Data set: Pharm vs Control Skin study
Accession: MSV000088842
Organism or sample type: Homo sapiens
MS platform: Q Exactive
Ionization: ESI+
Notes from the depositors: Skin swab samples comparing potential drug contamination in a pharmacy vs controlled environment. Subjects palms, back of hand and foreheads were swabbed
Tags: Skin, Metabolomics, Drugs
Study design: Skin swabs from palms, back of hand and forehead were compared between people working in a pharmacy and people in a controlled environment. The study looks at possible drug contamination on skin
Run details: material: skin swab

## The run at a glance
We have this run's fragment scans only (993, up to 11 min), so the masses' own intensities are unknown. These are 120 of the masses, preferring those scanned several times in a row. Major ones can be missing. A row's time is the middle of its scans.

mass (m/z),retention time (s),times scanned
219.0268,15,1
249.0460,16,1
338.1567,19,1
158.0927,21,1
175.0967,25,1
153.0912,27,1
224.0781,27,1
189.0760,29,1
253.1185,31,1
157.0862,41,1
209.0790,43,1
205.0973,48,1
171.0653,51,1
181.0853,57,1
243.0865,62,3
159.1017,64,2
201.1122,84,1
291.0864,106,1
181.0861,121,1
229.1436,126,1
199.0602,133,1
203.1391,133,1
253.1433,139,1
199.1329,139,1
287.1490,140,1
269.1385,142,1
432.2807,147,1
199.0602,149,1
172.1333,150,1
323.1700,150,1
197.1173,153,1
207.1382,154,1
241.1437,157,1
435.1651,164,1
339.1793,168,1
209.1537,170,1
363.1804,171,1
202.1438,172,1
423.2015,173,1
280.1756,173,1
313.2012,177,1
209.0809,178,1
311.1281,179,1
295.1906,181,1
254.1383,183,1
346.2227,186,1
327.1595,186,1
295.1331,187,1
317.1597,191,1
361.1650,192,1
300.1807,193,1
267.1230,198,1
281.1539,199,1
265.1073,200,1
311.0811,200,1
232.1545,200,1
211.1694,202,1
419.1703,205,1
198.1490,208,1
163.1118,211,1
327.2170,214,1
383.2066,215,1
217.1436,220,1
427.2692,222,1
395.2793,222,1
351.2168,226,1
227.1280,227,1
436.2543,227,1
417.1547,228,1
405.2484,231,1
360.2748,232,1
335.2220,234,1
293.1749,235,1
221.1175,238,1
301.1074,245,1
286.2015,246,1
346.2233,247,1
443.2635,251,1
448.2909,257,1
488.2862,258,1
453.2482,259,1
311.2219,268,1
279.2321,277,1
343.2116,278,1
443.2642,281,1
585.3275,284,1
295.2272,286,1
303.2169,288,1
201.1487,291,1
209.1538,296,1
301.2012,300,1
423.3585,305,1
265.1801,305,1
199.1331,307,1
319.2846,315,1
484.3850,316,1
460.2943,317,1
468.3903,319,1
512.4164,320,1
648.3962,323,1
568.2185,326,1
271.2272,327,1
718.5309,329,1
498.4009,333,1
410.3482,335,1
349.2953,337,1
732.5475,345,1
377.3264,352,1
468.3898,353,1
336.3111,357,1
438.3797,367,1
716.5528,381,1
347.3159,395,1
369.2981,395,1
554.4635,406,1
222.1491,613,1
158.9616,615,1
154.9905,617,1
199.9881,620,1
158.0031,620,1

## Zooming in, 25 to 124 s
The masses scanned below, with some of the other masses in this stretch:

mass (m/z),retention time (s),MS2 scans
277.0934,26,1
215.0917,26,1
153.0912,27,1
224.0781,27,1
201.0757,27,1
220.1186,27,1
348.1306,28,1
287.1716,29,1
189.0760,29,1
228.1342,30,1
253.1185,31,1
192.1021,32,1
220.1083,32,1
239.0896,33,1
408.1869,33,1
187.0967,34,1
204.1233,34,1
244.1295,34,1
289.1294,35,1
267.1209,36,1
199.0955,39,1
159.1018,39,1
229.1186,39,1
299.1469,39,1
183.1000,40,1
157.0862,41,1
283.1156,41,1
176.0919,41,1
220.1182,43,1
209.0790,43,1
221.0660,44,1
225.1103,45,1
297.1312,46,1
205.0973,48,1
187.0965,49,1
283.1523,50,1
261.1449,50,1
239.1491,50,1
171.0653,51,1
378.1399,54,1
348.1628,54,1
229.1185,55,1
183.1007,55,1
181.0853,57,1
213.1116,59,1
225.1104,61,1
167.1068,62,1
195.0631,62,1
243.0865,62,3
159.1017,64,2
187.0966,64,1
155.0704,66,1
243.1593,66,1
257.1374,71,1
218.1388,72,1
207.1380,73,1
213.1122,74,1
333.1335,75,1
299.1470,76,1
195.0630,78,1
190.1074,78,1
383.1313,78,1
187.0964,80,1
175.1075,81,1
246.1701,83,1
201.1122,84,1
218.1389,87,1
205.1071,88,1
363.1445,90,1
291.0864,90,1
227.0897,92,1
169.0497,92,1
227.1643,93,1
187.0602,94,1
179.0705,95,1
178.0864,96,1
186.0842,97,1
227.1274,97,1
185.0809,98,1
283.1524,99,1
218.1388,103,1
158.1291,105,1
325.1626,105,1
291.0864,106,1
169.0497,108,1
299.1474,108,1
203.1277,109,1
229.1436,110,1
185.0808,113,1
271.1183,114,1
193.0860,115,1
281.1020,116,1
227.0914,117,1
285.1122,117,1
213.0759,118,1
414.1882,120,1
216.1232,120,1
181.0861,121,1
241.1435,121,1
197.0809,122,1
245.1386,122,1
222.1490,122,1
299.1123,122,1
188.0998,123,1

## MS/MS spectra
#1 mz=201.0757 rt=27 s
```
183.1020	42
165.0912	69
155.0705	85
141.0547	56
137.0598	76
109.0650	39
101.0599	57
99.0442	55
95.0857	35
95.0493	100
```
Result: The ion is C9H13O5+.
Peak assignments:
155.0705 C8H11O3+
141.0547 C7H9O3+
137.0598 C8H9O2+
109.0650 C7H9O+
101.0599 C5H9O2+
99.0442 C5H7O2+
95.0857 C7H11+
95.0493 C6H7O+

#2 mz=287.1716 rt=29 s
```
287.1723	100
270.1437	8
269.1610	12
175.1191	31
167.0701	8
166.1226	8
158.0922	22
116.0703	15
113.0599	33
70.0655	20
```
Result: Ion C12H23N4O4+, likely [M+H]+ of C12H22N4O4; structure open. Likely class: Carboxylic acids and derivatives.
Possible structures for C12H22N4O4 [M+H]+ (probability):
CC(=O)CCCC(=O)NC(CCCNC(=N)N)C(=O)O (in silico) (0.12)
CC(=CC(=O)NC(CCCNC(=N)N)C(=O)O)CCO (in silico) (0.05)
not listed (0.83)
Peak assignments:
287.1723 precursor
269.1610 C12H21N4O3+
175.1191 C6H15N4O2+
167.0701 C9H11O3+
166.1226 C10H16NO+
158.0922 C6H12N3O2+
116.0703 C5H10NO2+
113.0599 C6H9O2+
70.0655 C4H8N+

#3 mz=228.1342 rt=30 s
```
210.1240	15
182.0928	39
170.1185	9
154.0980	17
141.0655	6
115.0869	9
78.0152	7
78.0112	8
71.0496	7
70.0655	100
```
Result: Ion C10H18N3O3+, likely [M+H]+ of C10H17N3O3; structure open.
Peak assignments:
210.1240 C10H16N3O2+
182.0928 C8H12N3O2+
170.1185 C9H16NO2+
154.0980 C7H12N3O+
141.0655 C6H9N2O2+
115.0869 C5H11N2O+
71.0496 C4H7O+
70.0655 C4H8N+

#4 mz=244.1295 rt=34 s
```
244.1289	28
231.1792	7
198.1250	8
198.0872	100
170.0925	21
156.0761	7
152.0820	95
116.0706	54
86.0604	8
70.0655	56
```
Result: Ion formula probably C10H18N3O4+. This ion alone may not settle the call.
Peak assignments:
244.1289 precursor
198.0872 C8H12N3O3+
170.0925 C7H12N3O2+
156.0761 C6H10N3O2+
152.0820 C7H10N3O+
116.0706 C5H10NO2+
86.0604 C4H8NO+
70.0655 C4H8N+

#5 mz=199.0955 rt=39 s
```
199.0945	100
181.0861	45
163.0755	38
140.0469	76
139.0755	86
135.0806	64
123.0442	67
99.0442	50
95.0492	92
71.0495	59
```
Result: Losses from the precursor: H2O to 181.0861, 2 H2O to 163.0755, C2H4O2 to 139.0755, CH2O2 + H2O to 135.0806. Low-mass fragments fit 139.0755 C8H11O2+, 135.0806 C9H11O+, 123.0442 C7H7O2+, 99.0442 C5H7O2+, 95.0492 C6H7O+, 71.0495 C4H7O+. No confident formula. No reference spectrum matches.

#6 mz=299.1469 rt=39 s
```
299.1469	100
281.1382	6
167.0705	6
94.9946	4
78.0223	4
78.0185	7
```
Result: Ion formula probably C13H24NaO6+. A better scan would help confirm this.

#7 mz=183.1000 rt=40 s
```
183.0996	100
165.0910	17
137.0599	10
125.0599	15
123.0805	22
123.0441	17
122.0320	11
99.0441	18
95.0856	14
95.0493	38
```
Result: Low-mass fragments fit 137.0599 C8H9O2+, 125.0599 C7H9O2+, 123.0441 C7H7O2+, 99.0441 C5H7O2+, 95.0856 C7H11+, 95.0493 C6H7O+. No confident formula. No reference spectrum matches.

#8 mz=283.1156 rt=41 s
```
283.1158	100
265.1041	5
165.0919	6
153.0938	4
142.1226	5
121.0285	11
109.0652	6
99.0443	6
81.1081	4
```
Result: Ion formula probably C12H20NaO6+.
Peak assignments:
283.1158 precursor
265.1041 C12H18NaO5+
165.0919 C10H13O2+
121.0285 C7H5O2+
109.0652 C7H9O+
99.0443 C5H7O2+

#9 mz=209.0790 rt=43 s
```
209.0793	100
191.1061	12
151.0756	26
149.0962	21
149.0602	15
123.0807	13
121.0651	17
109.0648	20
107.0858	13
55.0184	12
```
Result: Ion C9H14NaO4+, likely [M+Na]+ of C9H14O4; structure open. This ion alone may not settle the call.
Peak assignments:
209.0793 precursor
151.0756 C9H11O2+
149.0602 C9H9O2+
121.0651 C8H9O+
109.0648 C7H9O+
107.0858 C8H11+
55.0184 C3H3O+

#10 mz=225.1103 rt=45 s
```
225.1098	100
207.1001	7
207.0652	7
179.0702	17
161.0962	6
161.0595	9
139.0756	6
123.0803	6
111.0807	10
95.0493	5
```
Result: Ion formula probably C10H18NaO4+. The call may need more than this one scan.
Peak assignments:
225.1098 precursor
207.1001 C10H16NaO3+
139.0756 C8H11O2+
111.0807 C7H11O+
95.0493 C6H7O+

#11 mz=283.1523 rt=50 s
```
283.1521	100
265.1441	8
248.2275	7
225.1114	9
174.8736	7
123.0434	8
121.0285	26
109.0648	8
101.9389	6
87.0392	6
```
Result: Ion formula probably C13H24NaO5+. A better scan would help confirm this.

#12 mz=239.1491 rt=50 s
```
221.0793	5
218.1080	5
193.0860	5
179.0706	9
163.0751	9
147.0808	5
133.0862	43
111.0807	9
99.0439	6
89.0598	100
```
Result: [M+H]+ of C10H22O6; best candidate, uncertain: pentaethylene glycol, OCCOCCOCCOCCOCCO.
Possible structures for C10H22O6 [M+H]+ (probability):
pentaethylene glycol, OCCOCCOCCOCCOCCO (0.51)
not listed (0.49)
Peak assignments:
133.0862 C6H13O3+
111.0807 C7H11O+
99.0439 C5H7O2+
89.0598 C4H9O2+

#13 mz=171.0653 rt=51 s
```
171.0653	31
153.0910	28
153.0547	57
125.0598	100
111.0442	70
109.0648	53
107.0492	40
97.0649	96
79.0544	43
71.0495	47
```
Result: Ion C8H11O4+, likely [M+H]+ of C8H10O4; structure open.
Possible structures for C8H10O4 [M+H]+ (probability):
3,4-dihydroxyphenylglycol, OCC(O)c1ccc(O)c(O)c1 (0.07)
1,6-dihydroxy-2-methylcyclohexa-2,4-dienecarboxylic acid, CC1=CC=CC(O)C1(O)C(=O)O (0.03)
not listed (0.90)
Peak assignments:
171.0653 precursor
153.0547 C8H9O3+
125.0598 C7H9O2+
111.0442 C6H7O2+
109.0648 C7H9O+
107.0492 C7H7O+
97.0649 C6H9O+
79.0544 C6H7+
71.0495 C4H7O+

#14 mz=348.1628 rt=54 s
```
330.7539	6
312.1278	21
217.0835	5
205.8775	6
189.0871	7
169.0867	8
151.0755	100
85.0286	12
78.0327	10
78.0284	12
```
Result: Low-mass fragments fit 151.0755 C9H11O2+, 85.0286 C4H5O2+. No confident formula. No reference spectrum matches.

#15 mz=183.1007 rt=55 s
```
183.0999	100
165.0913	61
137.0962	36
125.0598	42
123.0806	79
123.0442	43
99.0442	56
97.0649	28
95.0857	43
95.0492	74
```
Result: Losses from the precursor: H2O to 165.0913, CH2O2 to 137.0962. Low-mass fragments fit 165.0913 C10H13O2+, 137.0962 C9H13O+, 125.0598 C7H9O2+, 123.0442 C7H7O2+, 99.0442 C5H7O2+, 97.0649 C6H9O+, 95.0857 C7H11+, 95.0492 C6H7O+. No confident formula. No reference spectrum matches.

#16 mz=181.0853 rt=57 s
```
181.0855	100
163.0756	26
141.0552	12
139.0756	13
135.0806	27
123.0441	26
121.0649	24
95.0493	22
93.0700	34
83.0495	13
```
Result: Losses from the precursor: H2O to 163.0756, C2H2O to 139.0756, CH2O2 to 135.0806, C2H4O2 to 121.0649. Low-mass fragments fit 141.0552 C7H9O3+, 139.0756 C8H11O2+, 135.0806 C9H11O+, 123.0441 C7H7O2+, 121.0649 C8H9O+, 95.0493 C6H7O+, 93.0700 C7H9+, 83.0495 C5H7O+. No confident formula. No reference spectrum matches.

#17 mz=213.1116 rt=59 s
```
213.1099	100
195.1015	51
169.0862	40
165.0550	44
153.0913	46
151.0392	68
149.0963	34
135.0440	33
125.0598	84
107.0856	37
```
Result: Losses from the precursor: H2O to 195.1015, C2H4O2 to 153.0913, CH2O2 + H2O to 149.0963. Low-mass fragments fit 169.0862 C9H13O3+, 153.0913 C9H13O2+, 149.0963 C10H13O+, 125.0598 C7H9O2+, 107.0856 C8H11+. No confident formula. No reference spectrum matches.

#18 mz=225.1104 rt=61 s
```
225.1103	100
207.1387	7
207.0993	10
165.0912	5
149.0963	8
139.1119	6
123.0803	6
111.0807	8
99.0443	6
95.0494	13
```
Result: Ion formula probably C10H18NaO4+. The call may need more than this one scan.
Peak assignments:
225.1103 precursor
207.0993 C10H16NaO3+
165.0912 C10H13O2+
149.0963 C10H13O+
139.1119 C9H15O+
111.0807 C7H11O+
99.0443 C5H7O2+
95.0494 C6H7O+

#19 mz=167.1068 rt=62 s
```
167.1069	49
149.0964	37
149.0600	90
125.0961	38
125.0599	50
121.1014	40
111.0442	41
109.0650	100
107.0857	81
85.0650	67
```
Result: Ion C10H15O2+, likely [M+H]+ of C10H14O2; structure open.
Peak assignments:
167.1069 precursor
149.0964 C10H13O+
125.0961 C8H13O+
125.0599 C7H9O2+
121.1014 C9H13+
111.0442 C6H7O2+
109.0650 C7H9O+
107.0857 C8H11+
85.0650 C5H9O+

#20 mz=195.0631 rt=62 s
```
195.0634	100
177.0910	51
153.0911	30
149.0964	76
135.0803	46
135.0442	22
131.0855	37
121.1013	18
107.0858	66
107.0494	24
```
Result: Ion formula probably C8H12NaO4+.

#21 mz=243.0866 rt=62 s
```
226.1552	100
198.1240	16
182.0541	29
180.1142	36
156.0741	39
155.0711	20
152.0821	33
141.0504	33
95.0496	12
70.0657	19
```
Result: Low-mass fragments fit 152.0821 C7H10N3O+, 95.0496 C6H7O+. No confident formula. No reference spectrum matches.

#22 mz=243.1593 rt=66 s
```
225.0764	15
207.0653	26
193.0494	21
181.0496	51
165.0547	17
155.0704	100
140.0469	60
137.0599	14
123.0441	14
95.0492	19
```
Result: Ion formula probably C13H23O4+.
Peak assignments:
155.0704 C8H11O3+
140.0469 C7H8O3+•
123.0441 C7H7O2+
95.0492 C6H7O+

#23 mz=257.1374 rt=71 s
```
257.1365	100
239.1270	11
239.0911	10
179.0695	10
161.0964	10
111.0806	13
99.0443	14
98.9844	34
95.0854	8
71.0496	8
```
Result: Losses from the precursor: H2O to 239.1270, C6H10O4 to 111.0806, C6H10O5 to 95.0854. Low-mass fragments fit 111.0806 C7H11O+, 99.0443 C5H7O2+, 95.0854 C7H11+, 71.0496 C4H7O+. No confident formula. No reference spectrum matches.

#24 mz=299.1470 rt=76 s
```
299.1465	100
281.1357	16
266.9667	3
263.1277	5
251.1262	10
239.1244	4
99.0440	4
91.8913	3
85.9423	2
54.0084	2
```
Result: Ion C13H24NaO6+, likely [M+Na]+ of C13H24O6; structure open.
Peak assignments:
299.1465 precursor
281.1357 C13H22NaO5+
251.1262 C12H20NaO4+
99.0440 C5H7O2+

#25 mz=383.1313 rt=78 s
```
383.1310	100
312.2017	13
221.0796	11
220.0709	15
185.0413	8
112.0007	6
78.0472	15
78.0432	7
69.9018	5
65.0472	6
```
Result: Ion formula probably C16H24NaO9+.
Peak assignments:
383.1310 precursor
221.0796 C10H14NaO4+
220.0709 C10H13NaO4+•
185.0413 C6H10NaO5+
78.0472 C6H6+•

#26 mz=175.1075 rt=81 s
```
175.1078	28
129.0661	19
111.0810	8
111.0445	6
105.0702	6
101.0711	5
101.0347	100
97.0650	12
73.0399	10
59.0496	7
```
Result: Ion C7H15N2O3+, likely [M+H]+ of C7H14N2O3; structure open.
Possible structures for C7H14N2O3 [M+H]+ (probability):
4,5-diethoxyimidazolidin-2-one, CCOC1NC(=O)NC1OCC (0.34)
not listed (0.66)
Peak assignments:
175.1078 precursor
129.0661 C5H9N2O2+
111.0445 C6H7O2+
101.0711 C4H9N2O+
101.0347 C3H5N2O2+
97.0650 C6H9O+
73.0399 C2H5N2O+
59.0496 C3H7O+

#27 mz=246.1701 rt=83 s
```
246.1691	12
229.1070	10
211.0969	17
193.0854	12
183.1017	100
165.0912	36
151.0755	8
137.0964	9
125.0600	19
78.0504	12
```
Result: Ion C12H24NO4+, likely [M+NH4]+ of C12H20O4; structure open.
Peak assignments:
246.1691 precursor
183.1017 C10H15O3+
165.0912 C10H13O2+
151.0755 C9H11O2+
137.0964 C9H13O+
125.0600 C7H9O2+

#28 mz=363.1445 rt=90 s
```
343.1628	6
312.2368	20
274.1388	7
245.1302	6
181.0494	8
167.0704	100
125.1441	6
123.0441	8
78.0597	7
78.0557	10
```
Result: Ion C19H23O7+, likely [M+H]+ of C19H22O7; structure open. A better scan would help confirm this.
Peak assignments:
181.0494 C9H9O4+
167.0704 C9H11O3+
123.0441 C7H7O2+

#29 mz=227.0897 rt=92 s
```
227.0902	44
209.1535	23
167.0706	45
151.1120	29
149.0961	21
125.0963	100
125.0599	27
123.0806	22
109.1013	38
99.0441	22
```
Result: Low-mass fragments fit 149.0961 C10H13O+, 125.0963 C8H13O+, 125.0599 C7H9O2+, 109.1013 C8H13+, 99.0441 C5H7O2+. Candidate ion formulas, none certain: C9H16NaO5+, score 0.16. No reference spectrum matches.

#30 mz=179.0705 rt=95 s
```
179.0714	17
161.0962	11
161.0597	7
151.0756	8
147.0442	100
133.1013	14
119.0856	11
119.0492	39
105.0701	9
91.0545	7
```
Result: Tentatively Methyl 4-hydroxycinnamate, COC(=O)C=Cc1ccc(O)cc1 or a related isomer (C10H10O3, [M+H]+).
Possible structures for C10H10O3 [M+H]+ (probability):
Methyl 4-hydroxycinnamate, COC(=O)C=Cc1ccc(O)cc1 (0.39)
Coniferyl aldehyde, COc1cc(C=CC=O)ccc1O (0.07)
not listed (0.54)
Peak assignments:
179.0714 precursor
161.0597 C10H9O2+
151.0756 C9H11O2+
147.0442 C9H7O2+
119.0492 C8H7O+
105.0701 C8H9+
91.0545 C7H7+

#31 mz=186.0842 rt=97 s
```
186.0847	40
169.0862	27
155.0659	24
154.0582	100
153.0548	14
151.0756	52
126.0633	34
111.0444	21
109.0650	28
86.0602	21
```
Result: The ion is C9H13O4+. What was isolated is the M+1 isotope of that ion.

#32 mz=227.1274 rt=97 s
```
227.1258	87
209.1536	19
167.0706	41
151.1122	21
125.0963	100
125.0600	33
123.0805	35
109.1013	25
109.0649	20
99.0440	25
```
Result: Candidate ion formulas, none certain: C12H19O4+, score 0.82. Top candidate: [M+H]+ of C12H18O4. Assuming C12H19O4+: assigned product ions: 167.0706 C9H11O3+, 151.1122 C10H15O+, 125.0963 C8H13O+, 125.0600 C7H9O2+, 109.1013 C8H13+, 109.0649 C7H9O+, 99.0440 C5H7O2+. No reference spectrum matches.

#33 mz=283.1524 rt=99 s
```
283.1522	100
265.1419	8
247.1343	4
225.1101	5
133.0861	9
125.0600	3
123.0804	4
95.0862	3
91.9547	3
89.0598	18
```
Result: Ion formula probably C13H24NaO5+.
Peak assignments:
283.1522 precursor
265.1419 C13H22NaO4+
225.1101 C10H18NaO4+
133.0861 C6H13O3+
125.0600 C7H9O2+
95.0862 C7H11+
89.0598 C4H9O2+

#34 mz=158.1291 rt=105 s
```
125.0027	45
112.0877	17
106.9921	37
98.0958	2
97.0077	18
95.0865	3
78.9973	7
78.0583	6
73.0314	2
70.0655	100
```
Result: Ion formula probably C7H16N3O+.
Peak assignments:
112.0877 C5H10N3+
70.0655 C4H8N+

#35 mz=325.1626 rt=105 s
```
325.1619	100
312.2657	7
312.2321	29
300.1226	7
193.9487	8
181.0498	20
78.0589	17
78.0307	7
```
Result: Ion formula probably C15H26NaO6+. A better scan would help confirm this.

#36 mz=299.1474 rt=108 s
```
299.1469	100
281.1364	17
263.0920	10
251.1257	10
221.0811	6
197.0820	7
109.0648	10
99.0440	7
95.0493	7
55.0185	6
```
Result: Ion formula probably C13H24NaO6+. A better scan would help confirm this.
Peak assignments:
299.1469 precursor
281.1364 C13H22NaO5+
251.1257 C12H20NaO4+
197.0820 C10H13O4+
109.0648 C7H9O+
99.0440 C5H7O2+
95.0493 C6H7O+
55.0185 C3H3O+

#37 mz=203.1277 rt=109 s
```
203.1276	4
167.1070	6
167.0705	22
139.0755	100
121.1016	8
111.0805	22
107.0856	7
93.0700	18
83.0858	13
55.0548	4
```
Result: Tentatively Sebacic acid, O=C(O)CCCCCCCCC(=O)O or a related isomer (C10H18O4, [M+H]+).
Possible structures for C10H18O4 [M+H]+ (probability):
Sebacic acid, O=C(O)CCCCCCCCC(=O)O (0.43)
not listed (0.57)
Peak assignments:
203.1276 precursor
167.1070 C10H15O2+
139.0755 C8H11O2+
121.1016 C9H13+
111.0805 C7H11O+
107.0856 C8H11+
93.0700 C7H9+
83.0858 C6H11+
55.0548 C4H7+

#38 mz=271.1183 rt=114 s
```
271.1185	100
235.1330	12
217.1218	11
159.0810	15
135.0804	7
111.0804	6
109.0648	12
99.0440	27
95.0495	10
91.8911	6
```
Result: Losses from the precursor: C6H10O5 to 109.0648. Low-mass fragments fit 135.0804 C9H11O+, 111.0804 C7H11O+, 109.0648 C7H9O+, 99.0440 C5H7O2+, 95.0495 C6H7O+. Candidate ion formulas, none certain: C13H19O6+, score 0.46. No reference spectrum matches.

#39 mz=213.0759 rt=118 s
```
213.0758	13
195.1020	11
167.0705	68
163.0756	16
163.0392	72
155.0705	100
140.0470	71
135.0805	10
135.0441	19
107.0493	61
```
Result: [M+H]+ of C10H12O5; best candidate, uncertain: Danielone, COc1cc(C(=O)CO)cc(OC)c1O.
Possible structures for C10H12O5 [M+H]+ (probability):
Danielone, COc1cc(C(=O)CO)cc(OC)c1O (0.67)
not listed (0.33)
Peak assignments:
213.0758 precursor
167.0705 C9H11O3+
163.0392 C9H7O3+
155.0705 C8H11O3+
140.0470 C7H8O3+•
135.0805 C9H11O+
135.0441 C8H7O2+
107.0493 C7H7O+

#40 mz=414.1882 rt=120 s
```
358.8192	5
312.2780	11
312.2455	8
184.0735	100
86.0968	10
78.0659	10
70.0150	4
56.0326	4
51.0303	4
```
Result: Tentatively the lipid LPC 8:1;O2 (C16H32NO9P, [M+H]+). A better scan would help confirm this.
Peak assignments:
184.0735 C5H15NO4P+
86.0968 C5H12N+

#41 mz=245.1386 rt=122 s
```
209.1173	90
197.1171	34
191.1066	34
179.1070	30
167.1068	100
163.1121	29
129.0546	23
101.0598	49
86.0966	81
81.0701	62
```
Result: Losses from the precursor: 2 H2O to 209.1173, 3 H2O to 191.1066. Low-mass fragments fit 167.1068 C10H15O2+, 129.0546 C6H9O3+, 101.0598 C5H9O2+, 86.0966 C5H12N+, 81.0701 C6H9+. Commonly read as 86.0966 (leucine or isoleucine immonium), though other structures fit. No confident formula. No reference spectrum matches.

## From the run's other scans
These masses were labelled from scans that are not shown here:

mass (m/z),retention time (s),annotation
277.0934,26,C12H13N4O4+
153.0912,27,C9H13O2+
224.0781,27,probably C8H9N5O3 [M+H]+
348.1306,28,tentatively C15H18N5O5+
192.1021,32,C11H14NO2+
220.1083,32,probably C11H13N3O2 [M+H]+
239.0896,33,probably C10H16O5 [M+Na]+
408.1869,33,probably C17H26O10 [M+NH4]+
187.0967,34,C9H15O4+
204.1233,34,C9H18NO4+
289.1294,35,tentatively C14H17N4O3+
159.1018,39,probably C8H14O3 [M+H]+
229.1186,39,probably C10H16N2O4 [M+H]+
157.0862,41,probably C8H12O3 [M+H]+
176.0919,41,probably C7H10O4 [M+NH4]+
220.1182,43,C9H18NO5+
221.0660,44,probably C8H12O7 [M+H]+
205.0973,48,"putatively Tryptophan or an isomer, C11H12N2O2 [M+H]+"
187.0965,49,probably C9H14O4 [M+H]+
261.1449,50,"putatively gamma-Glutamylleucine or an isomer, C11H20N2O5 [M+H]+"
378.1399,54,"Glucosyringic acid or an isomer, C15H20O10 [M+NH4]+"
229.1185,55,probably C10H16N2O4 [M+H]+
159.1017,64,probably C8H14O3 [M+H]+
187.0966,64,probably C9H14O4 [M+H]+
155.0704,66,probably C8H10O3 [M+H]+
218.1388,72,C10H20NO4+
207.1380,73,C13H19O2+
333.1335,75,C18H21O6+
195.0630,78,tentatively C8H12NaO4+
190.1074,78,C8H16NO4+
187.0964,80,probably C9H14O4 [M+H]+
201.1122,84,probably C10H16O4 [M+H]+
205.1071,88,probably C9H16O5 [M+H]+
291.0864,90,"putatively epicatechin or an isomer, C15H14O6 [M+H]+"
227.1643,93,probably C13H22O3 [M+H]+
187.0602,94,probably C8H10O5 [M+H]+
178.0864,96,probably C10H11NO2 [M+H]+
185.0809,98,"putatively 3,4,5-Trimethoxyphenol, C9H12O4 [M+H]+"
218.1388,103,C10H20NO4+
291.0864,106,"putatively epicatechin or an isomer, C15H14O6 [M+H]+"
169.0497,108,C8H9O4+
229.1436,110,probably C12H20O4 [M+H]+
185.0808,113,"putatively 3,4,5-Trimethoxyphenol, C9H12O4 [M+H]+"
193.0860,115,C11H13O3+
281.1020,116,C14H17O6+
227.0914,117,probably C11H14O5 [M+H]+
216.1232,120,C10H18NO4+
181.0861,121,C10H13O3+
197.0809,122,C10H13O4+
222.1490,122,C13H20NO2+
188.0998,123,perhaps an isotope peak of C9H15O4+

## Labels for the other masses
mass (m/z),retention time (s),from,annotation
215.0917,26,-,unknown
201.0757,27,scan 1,C9H13O5+
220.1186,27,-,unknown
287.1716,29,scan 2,probably C12H22N4O4 [M+H]+
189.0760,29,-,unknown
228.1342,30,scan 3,probably C10H17N3O3 [M+H]+
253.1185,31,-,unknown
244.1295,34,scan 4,tentatively C10H18N3O4+
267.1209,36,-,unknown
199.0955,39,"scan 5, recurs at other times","unknown (perhaps background, or a peak's tail)"
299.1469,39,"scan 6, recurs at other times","tentatively C13H24NaO6+ (perhaps background, or a peak's tail)"
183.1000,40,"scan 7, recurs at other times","unknown (perhaps background, or a peak's tail)"
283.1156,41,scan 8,tentatively C12H20NaO6+
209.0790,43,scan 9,probably C9H14O4 [M+Na]+
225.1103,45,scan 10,tentatively C10H18NaO4+
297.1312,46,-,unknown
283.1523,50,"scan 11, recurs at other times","tentatively C13H24NaO5+ (perhaps background, or a peak's tail)"
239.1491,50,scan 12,"tentatively pentaethylene glycol, C10H22O6 [M+H]+, usually a lab contaminant"
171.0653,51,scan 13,probably C8H10O4 [M+H]+
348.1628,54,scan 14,unknown
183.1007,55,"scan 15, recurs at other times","unknown (perhaps background, or a peak's tail)"
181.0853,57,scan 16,unknown
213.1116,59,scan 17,unknown
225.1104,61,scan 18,tentatively C10H18NaO4+
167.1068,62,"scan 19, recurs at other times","probably C10H14O2 [M+H]+ (perhaps background, or a peak's tail)"
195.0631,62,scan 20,tentatively C8H12NaO4+
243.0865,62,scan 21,unknown
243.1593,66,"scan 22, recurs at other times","tentatively C13H23O4+ (perhaps background, or a peak's tail)"
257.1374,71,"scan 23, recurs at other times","unknown (perhaps background, or a peak's tail)"
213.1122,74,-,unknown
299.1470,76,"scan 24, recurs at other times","probably C13H24O6 [M+Na]+ (perhaps background, or a peak's tail)"
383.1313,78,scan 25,tentatively C16H24NaO9+
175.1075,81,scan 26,probably C7H14N2O3 [M+H]+
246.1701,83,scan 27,probably C12H20O4 [M+NH4]+
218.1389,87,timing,probably [M+NH4]+ of the molecule that gives 201.1122 (C10H16O4)
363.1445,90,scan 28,probably C19H22O7 [M+H]+
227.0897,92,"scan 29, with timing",probably [M+Na]+ of the molecule that gives 205.1071 (C9H16O5)
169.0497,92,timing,probably [M+H-H2O]+ of the molecule that gives 187.0602 (C8H10O5)
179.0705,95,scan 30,"tentatively Methyl 4-hydroxycinnamate or an isomer, C10H10O3 [M+H]+"
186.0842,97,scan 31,perhaps an isotope peak of C9H13O4+
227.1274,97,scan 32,unknown
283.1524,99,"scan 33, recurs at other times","tentatively C13H24NaO5+ (perhaps background, or a peak's tail)"
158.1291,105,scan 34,tentatively C7H16N3O+
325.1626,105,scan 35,tentatively C15H26NaO6+
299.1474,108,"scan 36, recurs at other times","tentatively C13H24NaO6+ (perhaps background, or a peak's tail)"
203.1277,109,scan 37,"tentatively Sebacic acid or an isomer, C10H18O4 [M+H]+"
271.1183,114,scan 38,unknown
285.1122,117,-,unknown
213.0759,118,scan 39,"tentatively Danielone, C10H12O5 [M+H]+"
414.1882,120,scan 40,"tentatively LPC 8:1;O2, C16H32NO9P [M+H]+"
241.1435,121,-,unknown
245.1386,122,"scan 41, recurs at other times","unknown (perhaps background, or a peak's tail)"
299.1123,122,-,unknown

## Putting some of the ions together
- At 84 s, 2 masses probably come from one molecule, C10H16O4: 201.1122 [M+H]+ and 218.1389 [M+NH4]+.
- At 88 s, 2 masses probably come from one molecule, C9H16O5: 205.1071 [M+H]+ and 227.0897 [M+Na]+.
- At 94 s, 2 masses probably come from one molecule, C8H10O5: 187.0602 [M+H]+ and 169.0497 [M+H-H2O]+.